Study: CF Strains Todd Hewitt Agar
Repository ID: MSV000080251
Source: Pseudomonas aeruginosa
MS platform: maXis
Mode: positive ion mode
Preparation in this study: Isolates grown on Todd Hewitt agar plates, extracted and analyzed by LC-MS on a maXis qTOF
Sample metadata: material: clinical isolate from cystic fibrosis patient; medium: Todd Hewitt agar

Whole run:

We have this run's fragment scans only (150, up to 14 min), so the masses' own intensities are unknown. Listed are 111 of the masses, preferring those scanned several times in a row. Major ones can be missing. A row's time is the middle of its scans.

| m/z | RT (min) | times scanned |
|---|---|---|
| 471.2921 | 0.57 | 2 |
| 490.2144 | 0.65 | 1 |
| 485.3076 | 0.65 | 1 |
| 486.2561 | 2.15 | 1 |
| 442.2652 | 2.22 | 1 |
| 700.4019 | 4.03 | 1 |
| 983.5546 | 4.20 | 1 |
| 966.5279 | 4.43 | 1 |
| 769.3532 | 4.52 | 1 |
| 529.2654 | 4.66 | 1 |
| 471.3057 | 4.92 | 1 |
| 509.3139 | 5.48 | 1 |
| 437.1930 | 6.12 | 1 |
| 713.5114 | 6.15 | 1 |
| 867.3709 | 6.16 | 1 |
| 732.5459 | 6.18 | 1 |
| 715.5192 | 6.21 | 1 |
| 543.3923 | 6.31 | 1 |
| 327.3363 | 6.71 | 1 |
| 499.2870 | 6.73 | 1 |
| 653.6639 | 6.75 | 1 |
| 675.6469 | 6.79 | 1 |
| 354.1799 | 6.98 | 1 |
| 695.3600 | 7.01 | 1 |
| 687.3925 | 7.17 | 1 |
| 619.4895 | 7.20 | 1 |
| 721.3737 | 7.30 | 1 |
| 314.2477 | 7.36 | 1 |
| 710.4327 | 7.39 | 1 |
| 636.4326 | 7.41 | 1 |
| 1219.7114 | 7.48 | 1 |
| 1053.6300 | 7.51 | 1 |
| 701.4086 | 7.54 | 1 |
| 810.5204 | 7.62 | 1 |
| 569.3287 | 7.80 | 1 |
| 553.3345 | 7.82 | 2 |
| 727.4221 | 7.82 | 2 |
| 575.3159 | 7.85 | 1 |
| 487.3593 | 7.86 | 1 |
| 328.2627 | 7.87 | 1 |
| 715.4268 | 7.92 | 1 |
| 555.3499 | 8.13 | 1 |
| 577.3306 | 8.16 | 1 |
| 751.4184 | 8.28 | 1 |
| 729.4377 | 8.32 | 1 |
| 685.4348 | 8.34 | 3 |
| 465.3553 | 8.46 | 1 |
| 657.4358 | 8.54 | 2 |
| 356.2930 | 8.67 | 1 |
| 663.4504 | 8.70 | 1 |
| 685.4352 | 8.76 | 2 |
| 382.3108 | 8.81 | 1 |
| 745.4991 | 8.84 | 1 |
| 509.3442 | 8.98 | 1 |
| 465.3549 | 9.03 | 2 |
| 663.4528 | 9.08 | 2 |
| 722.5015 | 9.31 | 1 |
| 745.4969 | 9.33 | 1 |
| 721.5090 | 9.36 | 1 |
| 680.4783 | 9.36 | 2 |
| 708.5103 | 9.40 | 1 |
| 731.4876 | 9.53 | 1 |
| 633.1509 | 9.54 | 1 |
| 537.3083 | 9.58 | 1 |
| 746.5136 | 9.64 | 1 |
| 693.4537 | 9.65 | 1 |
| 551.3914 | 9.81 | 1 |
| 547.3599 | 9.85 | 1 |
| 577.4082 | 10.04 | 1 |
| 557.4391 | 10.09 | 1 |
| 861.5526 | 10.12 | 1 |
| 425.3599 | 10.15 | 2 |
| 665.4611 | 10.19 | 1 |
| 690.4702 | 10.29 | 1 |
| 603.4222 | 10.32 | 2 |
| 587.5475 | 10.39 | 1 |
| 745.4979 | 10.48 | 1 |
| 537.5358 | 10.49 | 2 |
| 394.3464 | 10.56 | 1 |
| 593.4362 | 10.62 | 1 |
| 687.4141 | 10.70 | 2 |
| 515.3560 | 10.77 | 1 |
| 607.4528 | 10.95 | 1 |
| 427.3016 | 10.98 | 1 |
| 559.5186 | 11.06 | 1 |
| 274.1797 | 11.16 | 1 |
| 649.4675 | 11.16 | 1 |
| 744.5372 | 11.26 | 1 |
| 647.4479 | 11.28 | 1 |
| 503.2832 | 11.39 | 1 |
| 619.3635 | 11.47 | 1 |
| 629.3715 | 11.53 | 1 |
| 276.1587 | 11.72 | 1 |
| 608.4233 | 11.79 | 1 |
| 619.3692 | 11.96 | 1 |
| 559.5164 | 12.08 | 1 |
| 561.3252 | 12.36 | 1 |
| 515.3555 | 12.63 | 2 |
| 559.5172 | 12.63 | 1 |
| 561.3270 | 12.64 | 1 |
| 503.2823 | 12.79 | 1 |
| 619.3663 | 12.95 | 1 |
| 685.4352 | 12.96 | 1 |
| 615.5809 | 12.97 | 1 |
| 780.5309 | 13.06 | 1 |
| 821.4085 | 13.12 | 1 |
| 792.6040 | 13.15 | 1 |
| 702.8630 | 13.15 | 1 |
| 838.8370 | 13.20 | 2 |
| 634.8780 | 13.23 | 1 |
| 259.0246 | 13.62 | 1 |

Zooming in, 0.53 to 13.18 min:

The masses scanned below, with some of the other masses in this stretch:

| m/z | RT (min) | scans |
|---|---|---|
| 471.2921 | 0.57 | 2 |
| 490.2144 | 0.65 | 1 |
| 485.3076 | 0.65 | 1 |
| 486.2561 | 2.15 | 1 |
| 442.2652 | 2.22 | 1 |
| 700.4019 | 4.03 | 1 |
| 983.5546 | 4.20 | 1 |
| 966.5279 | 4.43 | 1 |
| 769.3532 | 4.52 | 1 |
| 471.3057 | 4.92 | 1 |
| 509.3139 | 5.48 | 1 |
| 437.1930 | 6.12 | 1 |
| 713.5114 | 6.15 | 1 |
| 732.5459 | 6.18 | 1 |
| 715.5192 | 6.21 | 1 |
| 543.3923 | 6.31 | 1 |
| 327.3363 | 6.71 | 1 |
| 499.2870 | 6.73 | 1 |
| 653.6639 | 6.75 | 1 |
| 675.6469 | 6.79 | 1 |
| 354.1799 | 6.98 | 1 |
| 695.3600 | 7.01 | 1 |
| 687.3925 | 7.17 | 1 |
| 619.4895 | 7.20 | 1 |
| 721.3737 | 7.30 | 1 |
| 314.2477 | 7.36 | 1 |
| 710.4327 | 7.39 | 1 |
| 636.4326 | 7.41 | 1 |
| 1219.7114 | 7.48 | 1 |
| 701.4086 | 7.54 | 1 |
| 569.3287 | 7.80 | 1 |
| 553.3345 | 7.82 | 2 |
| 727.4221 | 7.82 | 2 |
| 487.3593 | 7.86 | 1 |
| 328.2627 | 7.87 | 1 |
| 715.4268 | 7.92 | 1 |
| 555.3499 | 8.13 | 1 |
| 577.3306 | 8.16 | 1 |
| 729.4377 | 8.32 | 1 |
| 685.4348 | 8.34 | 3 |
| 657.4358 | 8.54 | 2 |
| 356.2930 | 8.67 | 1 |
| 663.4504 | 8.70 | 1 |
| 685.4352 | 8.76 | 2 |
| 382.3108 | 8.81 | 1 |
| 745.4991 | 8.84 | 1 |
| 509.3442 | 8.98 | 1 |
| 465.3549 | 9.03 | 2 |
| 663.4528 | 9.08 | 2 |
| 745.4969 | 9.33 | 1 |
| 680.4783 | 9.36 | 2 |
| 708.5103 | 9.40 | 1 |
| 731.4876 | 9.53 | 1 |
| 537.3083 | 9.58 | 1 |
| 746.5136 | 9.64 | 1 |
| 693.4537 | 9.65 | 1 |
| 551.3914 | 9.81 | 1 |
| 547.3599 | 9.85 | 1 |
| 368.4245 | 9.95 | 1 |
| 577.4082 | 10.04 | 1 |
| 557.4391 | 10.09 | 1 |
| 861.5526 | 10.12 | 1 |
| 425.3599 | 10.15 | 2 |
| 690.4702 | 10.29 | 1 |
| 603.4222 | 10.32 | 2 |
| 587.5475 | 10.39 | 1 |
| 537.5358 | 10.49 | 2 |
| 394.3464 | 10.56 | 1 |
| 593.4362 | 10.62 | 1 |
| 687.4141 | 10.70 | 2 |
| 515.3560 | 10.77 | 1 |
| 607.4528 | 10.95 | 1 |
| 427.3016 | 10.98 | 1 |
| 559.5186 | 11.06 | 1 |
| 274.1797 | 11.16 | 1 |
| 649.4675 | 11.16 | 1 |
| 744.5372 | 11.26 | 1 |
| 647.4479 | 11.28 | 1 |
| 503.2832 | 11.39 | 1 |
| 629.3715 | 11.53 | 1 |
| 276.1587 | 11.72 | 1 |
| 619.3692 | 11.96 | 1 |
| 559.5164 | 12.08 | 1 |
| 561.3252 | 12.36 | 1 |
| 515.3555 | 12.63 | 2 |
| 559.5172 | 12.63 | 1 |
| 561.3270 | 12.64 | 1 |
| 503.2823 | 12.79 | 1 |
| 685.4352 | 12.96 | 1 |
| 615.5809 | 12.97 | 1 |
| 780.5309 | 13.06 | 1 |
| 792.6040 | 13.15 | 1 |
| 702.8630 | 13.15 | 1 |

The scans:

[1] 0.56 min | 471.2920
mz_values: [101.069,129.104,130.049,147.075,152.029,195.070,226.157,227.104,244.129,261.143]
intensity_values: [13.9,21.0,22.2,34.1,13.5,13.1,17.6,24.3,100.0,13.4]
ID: Best ion formula, uncertain: C21H39N6O6+. (p = 0.54).
Peaks: 130.049 = C5H8NO3+ | 226.157 = C16H20N+ | 244.129 = C10H18N3O4+ | 261.143 = C11H21N2O5+

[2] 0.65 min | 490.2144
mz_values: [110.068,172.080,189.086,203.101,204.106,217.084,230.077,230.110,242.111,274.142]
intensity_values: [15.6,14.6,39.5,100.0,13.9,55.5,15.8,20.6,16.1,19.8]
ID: No formula scored well. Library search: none.

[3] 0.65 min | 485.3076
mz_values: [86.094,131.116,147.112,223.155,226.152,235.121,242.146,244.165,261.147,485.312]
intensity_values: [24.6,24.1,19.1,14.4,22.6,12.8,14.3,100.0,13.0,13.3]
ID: No formula scored well. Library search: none.

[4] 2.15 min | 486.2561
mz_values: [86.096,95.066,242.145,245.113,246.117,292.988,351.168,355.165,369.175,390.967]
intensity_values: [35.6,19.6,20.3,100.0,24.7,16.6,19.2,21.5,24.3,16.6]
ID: Best ion formula, uncertain: C21H36N5O8+. (p = 0.58).
Peaks: 86.096 = C5H12N+ | 242.145 = C6H20N5O5+ | 245.113 = C10H17N2O5+ | 355.165 = C20H23N2O4+ | 369.175 = C16H25N4O6+ loss of C5H11NO2

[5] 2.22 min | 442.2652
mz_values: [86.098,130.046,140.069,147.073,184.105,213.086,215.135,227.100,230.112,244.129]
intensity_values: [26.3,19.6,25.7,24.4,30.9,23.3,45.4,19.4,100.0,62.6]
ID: No formula scored well. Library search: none.

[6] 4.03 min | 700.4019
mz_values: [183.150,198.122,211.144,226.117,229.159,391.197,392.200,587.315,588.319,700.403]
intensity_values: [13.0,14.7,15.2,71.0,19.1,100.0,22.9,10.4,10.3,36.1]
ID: No formula scored well. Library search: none.

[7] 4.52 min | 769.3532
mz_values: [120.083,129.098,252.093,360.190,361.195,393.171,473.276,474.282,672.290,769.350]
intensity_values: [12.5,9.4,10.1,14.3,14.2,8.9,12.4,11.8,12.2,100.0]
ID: C39H50N6NaO9+; most likely C39H50N6O9 as [M+Na]+. No structure assigned. This ion alone may not settle the call. (p = 0.81)

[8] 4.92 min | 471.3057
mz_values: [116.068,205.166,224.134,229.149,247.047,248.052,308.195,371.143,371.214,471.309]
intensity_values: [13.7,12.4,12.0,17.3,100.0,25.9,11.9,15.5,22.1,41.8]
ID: No formula scored well. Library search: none.

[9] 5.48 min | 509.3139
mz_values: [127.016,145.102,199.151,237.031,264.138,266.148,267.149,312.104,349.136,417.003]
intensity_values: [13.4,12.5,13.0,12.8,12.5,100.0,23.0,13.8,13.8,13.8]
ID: Best ion formula, uncertain: C32H42N2NaO2+. This scan alone may not settle the call. Some main peaks are unassigned, so the spectrum may be mixed.

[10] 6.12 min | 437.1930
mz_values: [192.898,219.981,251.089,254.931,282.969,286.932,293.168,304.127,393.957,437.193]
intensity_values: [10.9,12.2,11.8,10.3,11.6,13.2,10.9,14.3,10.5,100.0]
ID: Ion formula C24H30NaO6+; adduct and structure open. This ion alone may not settle the call.

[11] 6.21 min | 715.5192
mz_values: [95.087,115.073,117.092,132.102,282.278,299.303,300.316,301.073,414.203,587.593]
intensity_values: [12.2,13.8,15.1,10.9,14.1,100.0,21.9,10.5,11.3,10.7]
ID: Low-mass fragments fit 132.102 C6H14NO2+, 117.092 C6H13O2+. No formula scored well. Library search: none.

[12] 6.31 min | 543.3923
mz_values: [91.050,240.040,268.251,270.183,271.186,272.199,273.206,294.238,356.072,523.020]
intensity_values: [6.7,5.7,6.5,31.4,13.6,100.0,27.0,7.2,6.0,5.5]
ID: Best ion formula, uncertain: C36H51N2O2+. This scan alone may not settle the call. (p = 0.81).
Peaks: 91.050 = C2H7N2O2+ | 270.183 = C18H24NO+ | 272.199 = C18H26NO+

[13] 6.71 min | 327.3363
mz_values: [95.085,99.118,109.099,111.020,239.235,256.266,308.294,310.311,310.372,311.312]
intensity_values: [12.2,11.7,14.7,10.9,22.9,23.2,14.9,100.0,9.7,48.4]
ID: C20H43N2O+; most likely C20H42N2O as [M+H]+. No structure assigned. (p = 0.84).
Structure candidates for C20H42N2O [M+H]+, most likely first: palmitoylputrescine, CCCCCCCCCCCCCCCC(=O)NCCCCN: 16% | N-(2-aminoethyl)octadecanamide, CCCCCCCCCCCCCCCCCC(=O)NCCN: 6% | N-(12-aminododecyl)octanamide, CCCCCCCC(=O)NCCCCCCCCCCCCN: 5% | something else: 73%
Peaks: 95.085 = C7H11+ | 239.235 = C16H31O+ loss of C4H12N2 | 310.311 = C20H40NO+ loss of NH3

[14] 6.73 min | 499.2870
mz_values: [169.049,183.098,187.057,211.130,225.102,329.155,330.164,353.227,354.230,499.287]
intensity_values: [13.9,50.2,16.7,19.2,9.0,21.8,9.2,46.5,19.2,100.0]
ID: Best ion formula, uncertain: C24H44NaO9+. (p = 0.62).
Peaks: 169.049 = C8H9O4+ | 183.098 = C8H16NaO3+ | 187.057 = C6H12NaO5+ | 211.130 = C10H20NaO3+ | 329.155 = C14H26NaO7+ loss of C10H18O2 | 353.227 = C18H34NaO5+ loss of C6H10O4 | 499.287 = precursor

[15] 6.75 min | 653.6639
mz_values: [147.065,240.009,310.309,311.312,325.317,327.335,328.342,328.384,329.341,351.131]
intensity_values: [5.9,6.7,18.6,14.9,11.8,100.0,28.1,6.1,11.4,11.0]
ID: Elutes with scan 13, and the two masses fit one molecule, C20H42N2O, as [M+H]+ there and [2M+H]+ here. The ion is then C40H85N4O2+.
Peaks: 310.309 = C20H40NO+ | 327.335 = C20H43N2O+

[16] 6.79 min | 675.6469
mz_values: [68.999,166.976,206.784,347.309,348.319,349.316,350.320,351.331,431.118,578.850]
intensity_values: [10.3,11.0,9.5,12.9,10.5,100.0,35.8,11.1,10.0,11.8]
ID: Elutes with scan 13, and the two masses fit one molecule, C20H42N2O, as [M+H]+ there and [2M+Na]+ here. That would make the ion C40H84N4NaO2+.
Peaks: 349.316 = C20H42N2NaO+ | 351.331 = C20H44N2NaO+

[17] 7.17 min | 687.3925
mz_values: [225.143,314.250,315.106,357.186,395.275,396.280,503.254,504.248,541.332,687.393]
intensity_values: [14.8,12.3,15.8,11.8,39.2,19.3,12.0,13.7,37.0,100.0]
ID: Best ion formula, uncertain: C33H60NaO13+.

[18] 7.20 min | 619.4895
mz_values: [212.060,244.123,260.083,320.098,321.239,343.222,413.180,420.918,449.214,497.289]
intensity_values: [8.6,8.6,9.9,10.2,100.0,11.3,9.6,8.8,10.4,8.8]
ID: Best ion formula, uncertain: C36H68NaO6+. This scan alone may not settle the call. (p = 0.80)

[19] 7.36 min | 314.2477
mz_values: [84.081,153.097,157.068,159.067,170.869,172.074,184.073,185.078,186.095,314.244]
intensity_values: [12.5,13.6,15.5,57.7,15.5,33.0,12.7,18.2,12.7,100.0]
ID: Ion formula C21H32NO+; adduct and structure open. This scan alone may not settle the call.

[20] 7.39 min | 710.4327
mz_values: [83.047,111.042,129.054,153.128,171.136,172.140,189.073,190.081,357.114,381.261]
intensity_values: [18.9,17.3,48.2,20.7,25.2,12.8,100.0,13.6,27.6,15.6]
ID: Best ion formula, uncertain: C34H64NO14+. This ion alone may not settle the call.

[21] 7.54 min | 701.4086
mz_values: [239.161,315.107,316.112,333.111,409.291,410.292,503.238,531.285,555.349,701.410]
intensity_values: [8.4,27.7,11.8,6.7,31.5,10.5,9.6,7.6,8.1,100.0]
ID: Ion formula C34H62NaO13+; adduct and structure open. This scan alone may not settle the call.

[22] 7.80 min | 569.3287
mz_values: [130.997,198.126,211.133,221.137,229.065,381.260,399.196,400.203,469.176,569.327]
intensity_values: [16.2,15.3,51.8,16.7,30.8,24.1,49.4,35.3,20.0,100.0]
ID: Best ion formula, uncertain: C28H50NaO10+. This scan alone may not settle the call. (p = 0.80).
Peaks: 130.997 = C4H3O5+ | 211.133 = C12H19O3+ | 221.137 = C10H21O5+ | 229.065 = C17H9O+ | 399.196 = C18H32NaO8+ loss of C10H18O2 | 569.327 = precursor

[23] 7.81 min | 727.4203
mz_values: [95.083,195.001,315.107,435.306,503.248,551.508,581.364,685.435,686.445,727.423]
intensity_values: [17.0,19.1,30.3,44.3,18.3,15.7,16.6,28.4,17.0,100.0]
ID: Best ion formula, uncertain: C36H64NaO13+. This scan alone may not settle the call.

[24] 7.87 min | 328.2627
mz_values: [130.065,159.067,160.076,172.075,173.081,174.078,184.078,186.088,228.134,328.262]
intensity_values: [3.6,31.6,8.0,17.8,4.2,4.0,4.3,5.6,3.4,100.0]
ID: Best ion formula, uncertain: C22H34NO+. (p = 0.60).
Peaks: 130.065 = C9H8N+ loss of C13H26O | 160.076 = C10H10NO+ loss of C12H24 | 172.075 = C11H10NO+ loss of C11H24 | 328.262 = precursor

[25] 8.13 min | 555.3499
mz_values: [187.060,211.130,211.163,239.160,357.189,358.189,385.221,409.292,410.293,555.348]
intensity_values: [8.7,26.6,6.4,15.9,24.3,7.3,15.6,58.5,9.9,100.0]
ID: Tentatively CCCCCCCCCC(CC(=O)O)OC(=O)CC(CCCCCCC)OC1OC(C)C(O)C(O)C1O or a related isomer (C28H52O9, [M+Na]+). (p = 0.52). Likely class: Fatty Acyls.
Structure candidates for C28H52O9 [M+Na]+, most likely first: CCCCCCCCCC(CC(=O)O)OC(=O)CC(CCCCCCC)OC1OC(C)C(O)C(O)C1O: 40% | CCCCCCCCCC(CC(=O)OC(CCCCCCC)CC(=O)O)OC1OC(C)C(O)C(O)C1O: 15% | something else: 45%
Peaks: 187.060 = C8H11O5+ | 211.130 = C10H20NaO3+ | 239.160 = C12H24NaO3+ | 409.292 = C22H42NaO5+ loss of C6H10O4 | 555.348 = precursor

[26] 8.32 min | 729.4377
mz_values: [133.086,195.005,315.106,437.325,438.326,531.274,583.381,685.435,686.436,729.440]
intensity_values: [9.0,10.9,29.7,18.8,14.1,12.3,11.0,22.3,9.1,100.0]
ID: C36H66NaO13+; most likely C36H66O13 as [M+Na]+. No structure assigned. This scan alone may not settle the call. (p = 0.80).
Structure candidates for C36H66O13 [M+Na]+, most likely first: CCCCCCCCCC(CC(=O)O)OC(=O)CC(CCCCCCCCC)OC1OC(C)C(O)C(O)C1OC1OC(C)C(O)C(O)C1O: 35% | something else: 65%
Peaks: 133.086 = C6H13O3+ | 729.440 = precursor

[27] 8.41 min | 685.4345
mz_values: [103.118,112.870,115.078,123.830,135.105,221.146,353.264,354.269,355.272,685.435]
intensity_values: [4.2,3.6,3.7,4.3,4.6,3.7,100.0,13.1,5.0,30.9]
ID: Best ion formula, uncertain: C42H63NaO4P+. This ion alone may not settle the call.

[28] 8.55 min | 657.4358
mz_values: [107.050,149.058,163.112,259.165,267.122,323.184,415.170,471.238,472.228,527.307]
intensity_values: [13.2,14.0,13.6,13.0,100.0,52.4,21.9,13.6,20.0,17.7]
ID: C39H61O8+; most likely C39H60O8 as [M+H]+. No structure assigned. This scan alone may not settle the call. (p = 0.70).
Structure candidates for C39H60O8 [M+H]+, most likely first: CC(C)(C)c1cc(CCC(=O)OCC(CO)(CO)COC(=O)CCc2cc(C(C)(C)C)c(O)c(C(C)(C)C)c2)cc(C(C)(C)C)c1O: 24% | CC(C)(C)c1cc(CCC(=O)OCC(C)(COC(=O)CCc2cc(C(C)(C)C)c(O)c(C(C)(C)C)c2)C(O)O)cc(C(C)(C)C)c1O: 7% | CC(C)(C)c1cc(CCC(=O)OCOCCCOCOC(=O)CCc2cc(C(C)(C)C)c(O)c(C(C)(C)C)c2)cc(C(C)(C)C)c1O: 3% | something else: 66%
Peaks: 107.050 = C7H7O+ | 149.058 = C9H9O2+ | 163.112 = C11H15O+ | 267.122 = C14H19O5+ | 323.184 = C18H27O5+ | 471.238 = C27H35O7+ loss of C12H26O

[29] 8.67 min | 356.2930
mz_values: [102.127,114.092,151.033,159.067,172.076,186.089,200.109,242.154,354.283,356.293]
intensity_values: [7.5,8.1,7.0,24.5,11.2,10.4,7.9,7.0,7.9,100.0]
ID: Best ion formula, uncertain: C24H38NO+. This scan alone may not settle the call.

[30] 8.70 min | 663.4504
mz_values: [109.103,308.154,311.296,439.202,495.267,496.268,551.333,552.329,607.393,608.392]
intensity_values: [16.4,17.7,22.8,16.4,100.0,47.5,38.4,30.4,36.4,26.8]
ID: C42H64O4P+; most likely C42H63O4P as [M+H]+. No structure assigned.

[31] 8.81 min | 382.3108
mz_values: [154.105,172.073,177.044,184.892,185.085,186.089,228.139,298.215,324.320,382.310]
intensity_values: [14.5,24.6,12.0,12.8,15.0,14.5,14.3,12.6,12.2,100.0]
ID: Best ion formula, uncertain: C26H40NO+. This scan alone may not settle the call. Some main peaks are unassigned, so the spectrum may be mixed.

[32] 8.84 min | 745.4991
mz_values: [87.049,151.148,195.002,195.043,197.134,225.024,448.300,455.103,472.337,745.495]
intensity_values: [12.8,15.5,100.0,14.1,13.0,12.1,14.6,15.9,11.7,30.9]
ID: Best ion formula, uncertain: C38H75NaO10P+.
Peaks: 151.148 = C11H19+ | 195.002 = C3H9NaO6P+ | 195.043 = C13H7O2+ | 745.495 = precursor

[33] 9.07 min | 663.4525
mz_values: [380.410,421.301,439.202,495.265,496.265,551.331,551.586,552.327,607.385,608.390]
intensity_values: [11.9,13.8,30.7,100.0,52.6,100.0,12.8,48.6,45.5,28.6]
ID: [M+H]+ of C42H63O4P; best candidate, uncertain: Tris(2,4-di-tert-butylphenyl)phosphate, CC(C)(C)c1ccc(OP(=O)(Oc2ccc(C(C)(C)C)cc2C(C)(C)C)Oc2ccc(C(C)(C)C)cc2C(C)(C)C)c(C(C)(C)C)c1. (p = 0.60). Likely class: Organic phosphoric acids and derivatives.
Structure candidates for C42H63O4P [M+H]+, most likely first: Tris(2,4-di-tert-butylphenyl)phosphate, CC(C)(C)c1ccc(OP(=O)(Oc2ccc(C(C)(C)C)cc2C(C)(C)C)Oc2ccc(C(C)(C)C)cc2C(C)(C)C)c(C(C)(C)C)c1: 60% | something else: 40%
Peaks: 439.202 = C26H32O4P+ | 495.265 = C30H40O4P+ loss of C12H24 | 551.331 = C34H48O4P+ loss of C8H16 | 607.385 = C38H56O4P+ loss of C4H8

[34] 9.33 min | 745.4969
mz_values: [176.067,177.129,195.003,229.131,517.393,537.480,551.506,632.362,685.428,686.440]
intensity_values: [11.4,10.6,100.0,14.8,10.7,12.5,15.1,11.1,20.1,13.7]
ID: Best ion formula, uncertain: C38H75NaO10P+.
Peaks: 195.003 = C3H9NaO6P+ | 551.506 = C35H67O4+ loss of C3H8NaO6P

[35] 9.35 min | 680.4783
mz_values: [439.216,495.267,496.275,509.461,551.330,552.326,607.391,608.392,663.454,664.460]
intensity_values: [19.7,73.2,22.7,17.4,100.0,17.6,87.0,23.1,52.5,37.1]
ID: [M+NH4]+ of C42H63O4P; best candidate, uncertain: Tris(2,4-di-tert-butylphenyl)phosphate, CC(C)(C)c1ccc(OP(=O)(Oc2ccc(C(C)(C)C)cc2C(C)(C)C)Oc2ccc(C(C)(C)C)cc2C(C)(C)C)c(C(C)(C)C)c1. (p = 0.69).
Structure candidates for C42H63O4P [M+NH4]+, most likely first: Tris(2,4-di-tert-butylphenyl)phosphate, CC(C)(C)c1ccc(OP(=O)(Oc2ccc(C(C)(C)C)cc2C(C)(C)C)Oc2ccc(C(C)(C)C)cc2C(C)(C)C)c(C(C)(C)C)c1: 69% | something else: 31%
Peaks: 495.267 = C30H40O4P+ loss of C12H27N | 551.330 = C34H48O4P+ loss of C8H19N | 552.326 = C33H47NO4P+ loss of C9H20 | 607.391 = C38H56O4P+ loss of C4H11N | 663.454 = C42H64O4P+ loss of NH3

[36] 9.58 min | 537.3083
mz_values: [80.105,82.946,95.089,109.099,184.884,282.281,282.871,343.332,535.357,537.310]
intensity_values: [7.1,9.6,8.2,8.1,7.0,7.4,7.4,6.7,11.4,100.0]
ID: Best ion formula, uncertain: C31H47NaO4P+. This ion alone may not settle the call.

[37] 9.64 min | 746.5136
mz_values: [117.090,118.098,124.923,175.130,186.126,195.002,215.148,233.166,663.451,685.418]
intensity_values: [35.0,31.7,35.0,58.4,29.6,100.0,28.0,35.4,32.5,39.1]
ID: Low-mass fragments fit 118.098 C4H12N3O+. No formula scored well. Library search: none.

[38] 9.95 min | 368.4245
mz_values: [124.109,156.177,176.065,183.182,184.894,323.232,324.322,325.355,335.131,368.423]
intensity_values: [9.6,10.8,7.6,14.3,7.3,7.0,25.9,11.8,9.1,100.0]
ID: Best ion formula, uncertain: C25H54N+. This scan alone may not settle the call.

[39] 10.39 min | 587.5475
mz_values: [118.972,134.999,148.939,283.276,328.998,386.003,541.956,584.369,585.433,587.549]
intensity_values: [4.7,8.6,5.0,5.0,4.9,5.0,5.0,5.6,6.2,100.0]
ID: Best ion formula, uncertain: C36H72N2NaO2+. This ion alone may not settle the call.

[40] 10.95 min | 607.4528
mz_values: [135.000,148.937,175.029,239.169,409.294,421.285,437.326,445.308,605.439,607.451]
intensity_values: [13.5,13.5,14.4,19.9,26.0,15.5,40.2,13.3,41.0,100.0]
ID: No formula scored well. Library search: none.

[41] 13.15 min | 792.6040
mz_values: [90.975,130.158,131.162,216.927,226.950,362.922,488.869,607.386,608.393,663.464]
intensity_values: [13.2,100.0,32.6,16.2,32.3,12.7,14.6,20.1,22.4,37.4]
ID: Low-mass fragments fit 130.158 C8H20N+. No formula scored well. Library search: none.

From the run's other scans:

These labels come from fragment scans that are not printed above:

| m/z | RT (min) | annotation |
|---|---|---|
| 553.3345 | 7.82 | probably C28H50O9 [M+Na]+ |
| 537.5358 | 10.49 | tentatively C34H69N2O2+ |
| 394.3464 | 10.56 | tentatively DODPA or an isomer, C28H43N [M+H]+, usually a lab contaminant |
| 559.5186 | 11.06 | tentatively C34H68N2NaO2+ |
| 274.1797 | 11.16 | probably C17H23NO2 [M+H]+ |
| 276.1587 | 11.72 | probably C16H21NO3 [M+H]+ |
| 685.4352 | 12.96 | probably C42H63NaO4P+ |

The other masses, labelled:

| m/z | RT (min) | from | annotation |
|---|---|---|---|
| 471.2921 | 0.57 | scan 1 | tentatively C21H39N6O6+ |
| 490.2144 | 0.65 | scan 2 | unassigned |
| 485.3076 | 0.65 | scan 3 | unassigned |
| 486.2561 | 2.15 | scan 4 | tentatively C21H36N5O8+ |
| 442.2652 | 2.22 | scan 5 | unassigned |
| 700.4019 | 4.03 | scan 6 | unassigned |
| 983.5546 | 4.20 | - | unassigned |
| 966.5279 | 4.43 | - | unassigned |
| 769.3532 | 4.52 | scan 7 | probably C39H50N6O9 [M+Na]+ |
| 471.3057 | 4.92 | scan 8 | unassigned |
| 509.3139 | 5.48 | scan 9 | tentatively C32H42N2NaO2+ (the spectrum may be mixed) |
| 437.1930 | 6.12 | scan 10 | probably C24H30NaO6+ |
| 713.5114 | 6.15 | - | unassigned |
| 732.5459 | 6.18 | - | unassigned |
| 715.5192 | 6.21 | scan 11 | unassigned |
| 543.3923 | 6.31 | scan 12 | tentatively C36H51N2O2+ |
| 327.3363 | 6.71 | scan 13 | probably C20H42N2O [M+H]+ |
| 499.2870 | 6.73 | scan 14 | tentatively C24H44NaO9+ |
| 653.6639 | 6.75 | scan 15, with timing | probably [2M+H]+ of the molecule that gives 327.3363 (C20H42N2O) |
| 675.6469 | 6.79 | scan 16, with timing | probably [2M+Na]+ of the molecule that gives 327.3363 (C20H42N2O) |
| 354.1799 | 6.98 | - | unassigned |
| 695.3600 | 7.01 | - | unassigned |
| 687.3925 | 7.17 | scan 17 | tentatively C33H60NaO13+ |
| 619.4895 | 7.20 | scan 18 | tentatively C36H68NaO6+ |
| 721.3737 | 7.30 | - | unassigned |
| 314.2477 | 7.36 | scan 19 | probably C21H32NO+ |
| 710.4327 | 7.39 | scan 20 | tentatively C34H64NO14+ |
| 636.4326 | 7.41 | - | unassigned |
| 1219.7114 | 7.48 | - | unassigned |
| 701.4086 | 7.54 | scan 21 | probably C34H62NaO13+ |
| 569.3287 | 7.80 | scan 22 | tentatively C28H50NaO10+ |
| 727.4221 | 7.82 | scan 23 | tentatively C36H64NaO13+ |
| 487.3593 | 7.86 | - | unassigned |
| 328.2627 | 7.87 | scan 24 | tentatively C22H34NO+ |
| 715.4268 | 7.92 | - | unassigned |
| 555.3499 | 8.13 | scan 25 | tentatively CCCCCCCCCC(CC(=O)O)OC(=O)CC(CCCCCCC)OC1OC(C)C(O)C(O)C1O or an isomer, C28H52O9 [M+Na]+ |
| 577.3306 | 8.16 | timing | probably [M+2Na-H]+ of the molecule that gives 555.3499 (C28H52O9) |
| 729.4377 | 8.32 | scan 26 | probably C36H66O13 [M+Na]+ |
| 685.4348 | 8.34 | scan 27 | tentatively C42H63NaO4P+ |
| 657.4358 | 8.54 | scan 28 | probably C39H60O8 [M+H]+ |
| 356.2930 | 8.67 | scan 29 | tentatively C24H38NO+ |
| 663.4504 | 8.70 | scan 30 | probably C42H63O4P [M+H]+ |
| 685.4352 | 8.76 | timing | probably [M+Na]+ of the molecule that gives 663.4504 (C42H63O4P) |
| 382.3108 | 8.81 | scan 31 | tentatively C26H40NO+ (the spectrum may be mixed) |
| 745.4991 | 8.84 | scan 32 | tentatively C38H75NaO10P+ |
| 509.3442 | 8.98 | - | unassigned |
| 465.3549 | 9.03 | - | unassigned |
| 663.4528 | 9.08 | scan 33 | tentatively Tris(2,4-di-tert-butylphenyl)phosphate, C42H63O4P [M+H]+, usually a lab contaminant |
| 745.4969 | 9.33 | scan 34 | tentatively C38H75NaO10P+ |
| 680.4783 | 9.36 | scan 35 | tentatively Tris(2,4-di-tert-butylphenyl)phosphate, C42H63O4P [M+NH4]+, usually a lab contaminant |
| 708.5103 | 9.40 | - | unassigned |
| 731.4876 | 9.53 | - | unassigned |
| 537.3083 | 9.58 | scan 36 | tentatively C31H47NaO4P+ |
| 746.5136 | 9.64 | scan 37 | unassigned |
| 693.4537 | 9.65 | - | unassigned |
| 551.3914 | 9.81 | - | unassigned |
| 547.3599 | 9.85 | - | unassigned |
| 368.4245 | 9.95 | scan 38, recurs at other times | tentatively C25H54N+ (perhaps background, or a peak's tail) |
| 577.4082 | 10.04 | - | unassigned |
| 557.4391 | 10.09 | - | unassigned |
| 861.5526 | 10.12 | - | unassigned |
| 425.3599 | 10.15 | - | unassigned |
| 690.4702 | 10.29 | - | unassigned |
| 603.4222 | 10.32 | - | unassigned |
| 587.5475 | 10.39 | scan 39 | tentatively C36H72N2NaO2+ |
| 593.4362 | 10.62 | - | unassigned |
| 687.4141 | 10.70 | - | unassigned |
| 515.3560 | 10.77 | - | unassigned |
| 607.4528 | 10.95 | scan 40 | unassigned |
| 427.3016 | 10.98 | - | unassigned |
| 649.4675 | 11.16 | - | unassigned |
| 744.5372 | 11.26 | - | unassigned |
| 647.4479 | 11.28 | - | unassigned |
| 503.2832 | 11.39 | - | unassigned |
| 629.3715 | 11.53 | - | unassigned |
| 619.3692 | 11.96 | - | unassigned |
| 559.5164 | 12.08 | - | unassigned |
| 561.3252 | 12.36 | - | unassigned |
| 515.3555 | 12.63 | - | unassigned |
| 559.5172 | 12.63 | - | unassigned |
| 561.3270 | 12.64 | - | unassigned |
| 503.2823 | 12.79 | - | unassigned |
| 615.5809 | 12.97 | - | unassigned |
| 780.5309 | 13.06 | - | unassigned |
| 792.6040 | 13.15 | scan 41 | unassigned |
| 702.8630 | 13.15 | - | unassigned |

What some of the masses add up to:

- At 6.71 min, 3 masses probably come from one molecule, C20H42N2O: 327.3363 [M+H]+, 653.6639 [2M+H]+ and 675.6469 [2M+Na]+.
- At 8.13 min, 2 masses probably come from one molecule, tentatively CCCCCCCCCC(CC(=O)O)OC(=O)CC(CCCCCCC)OC1OC(C)C(O)C(O)C1O or an isomer (C28H52O9): 555.3499 [M+Na]+ and 577.3306 [M+2Na-H]+.
- At 8.70 min, 2 masses probably come from one molecule, C42H63O4P: 663.4504 [M+H]+ and 685.4352 [M+Na]+.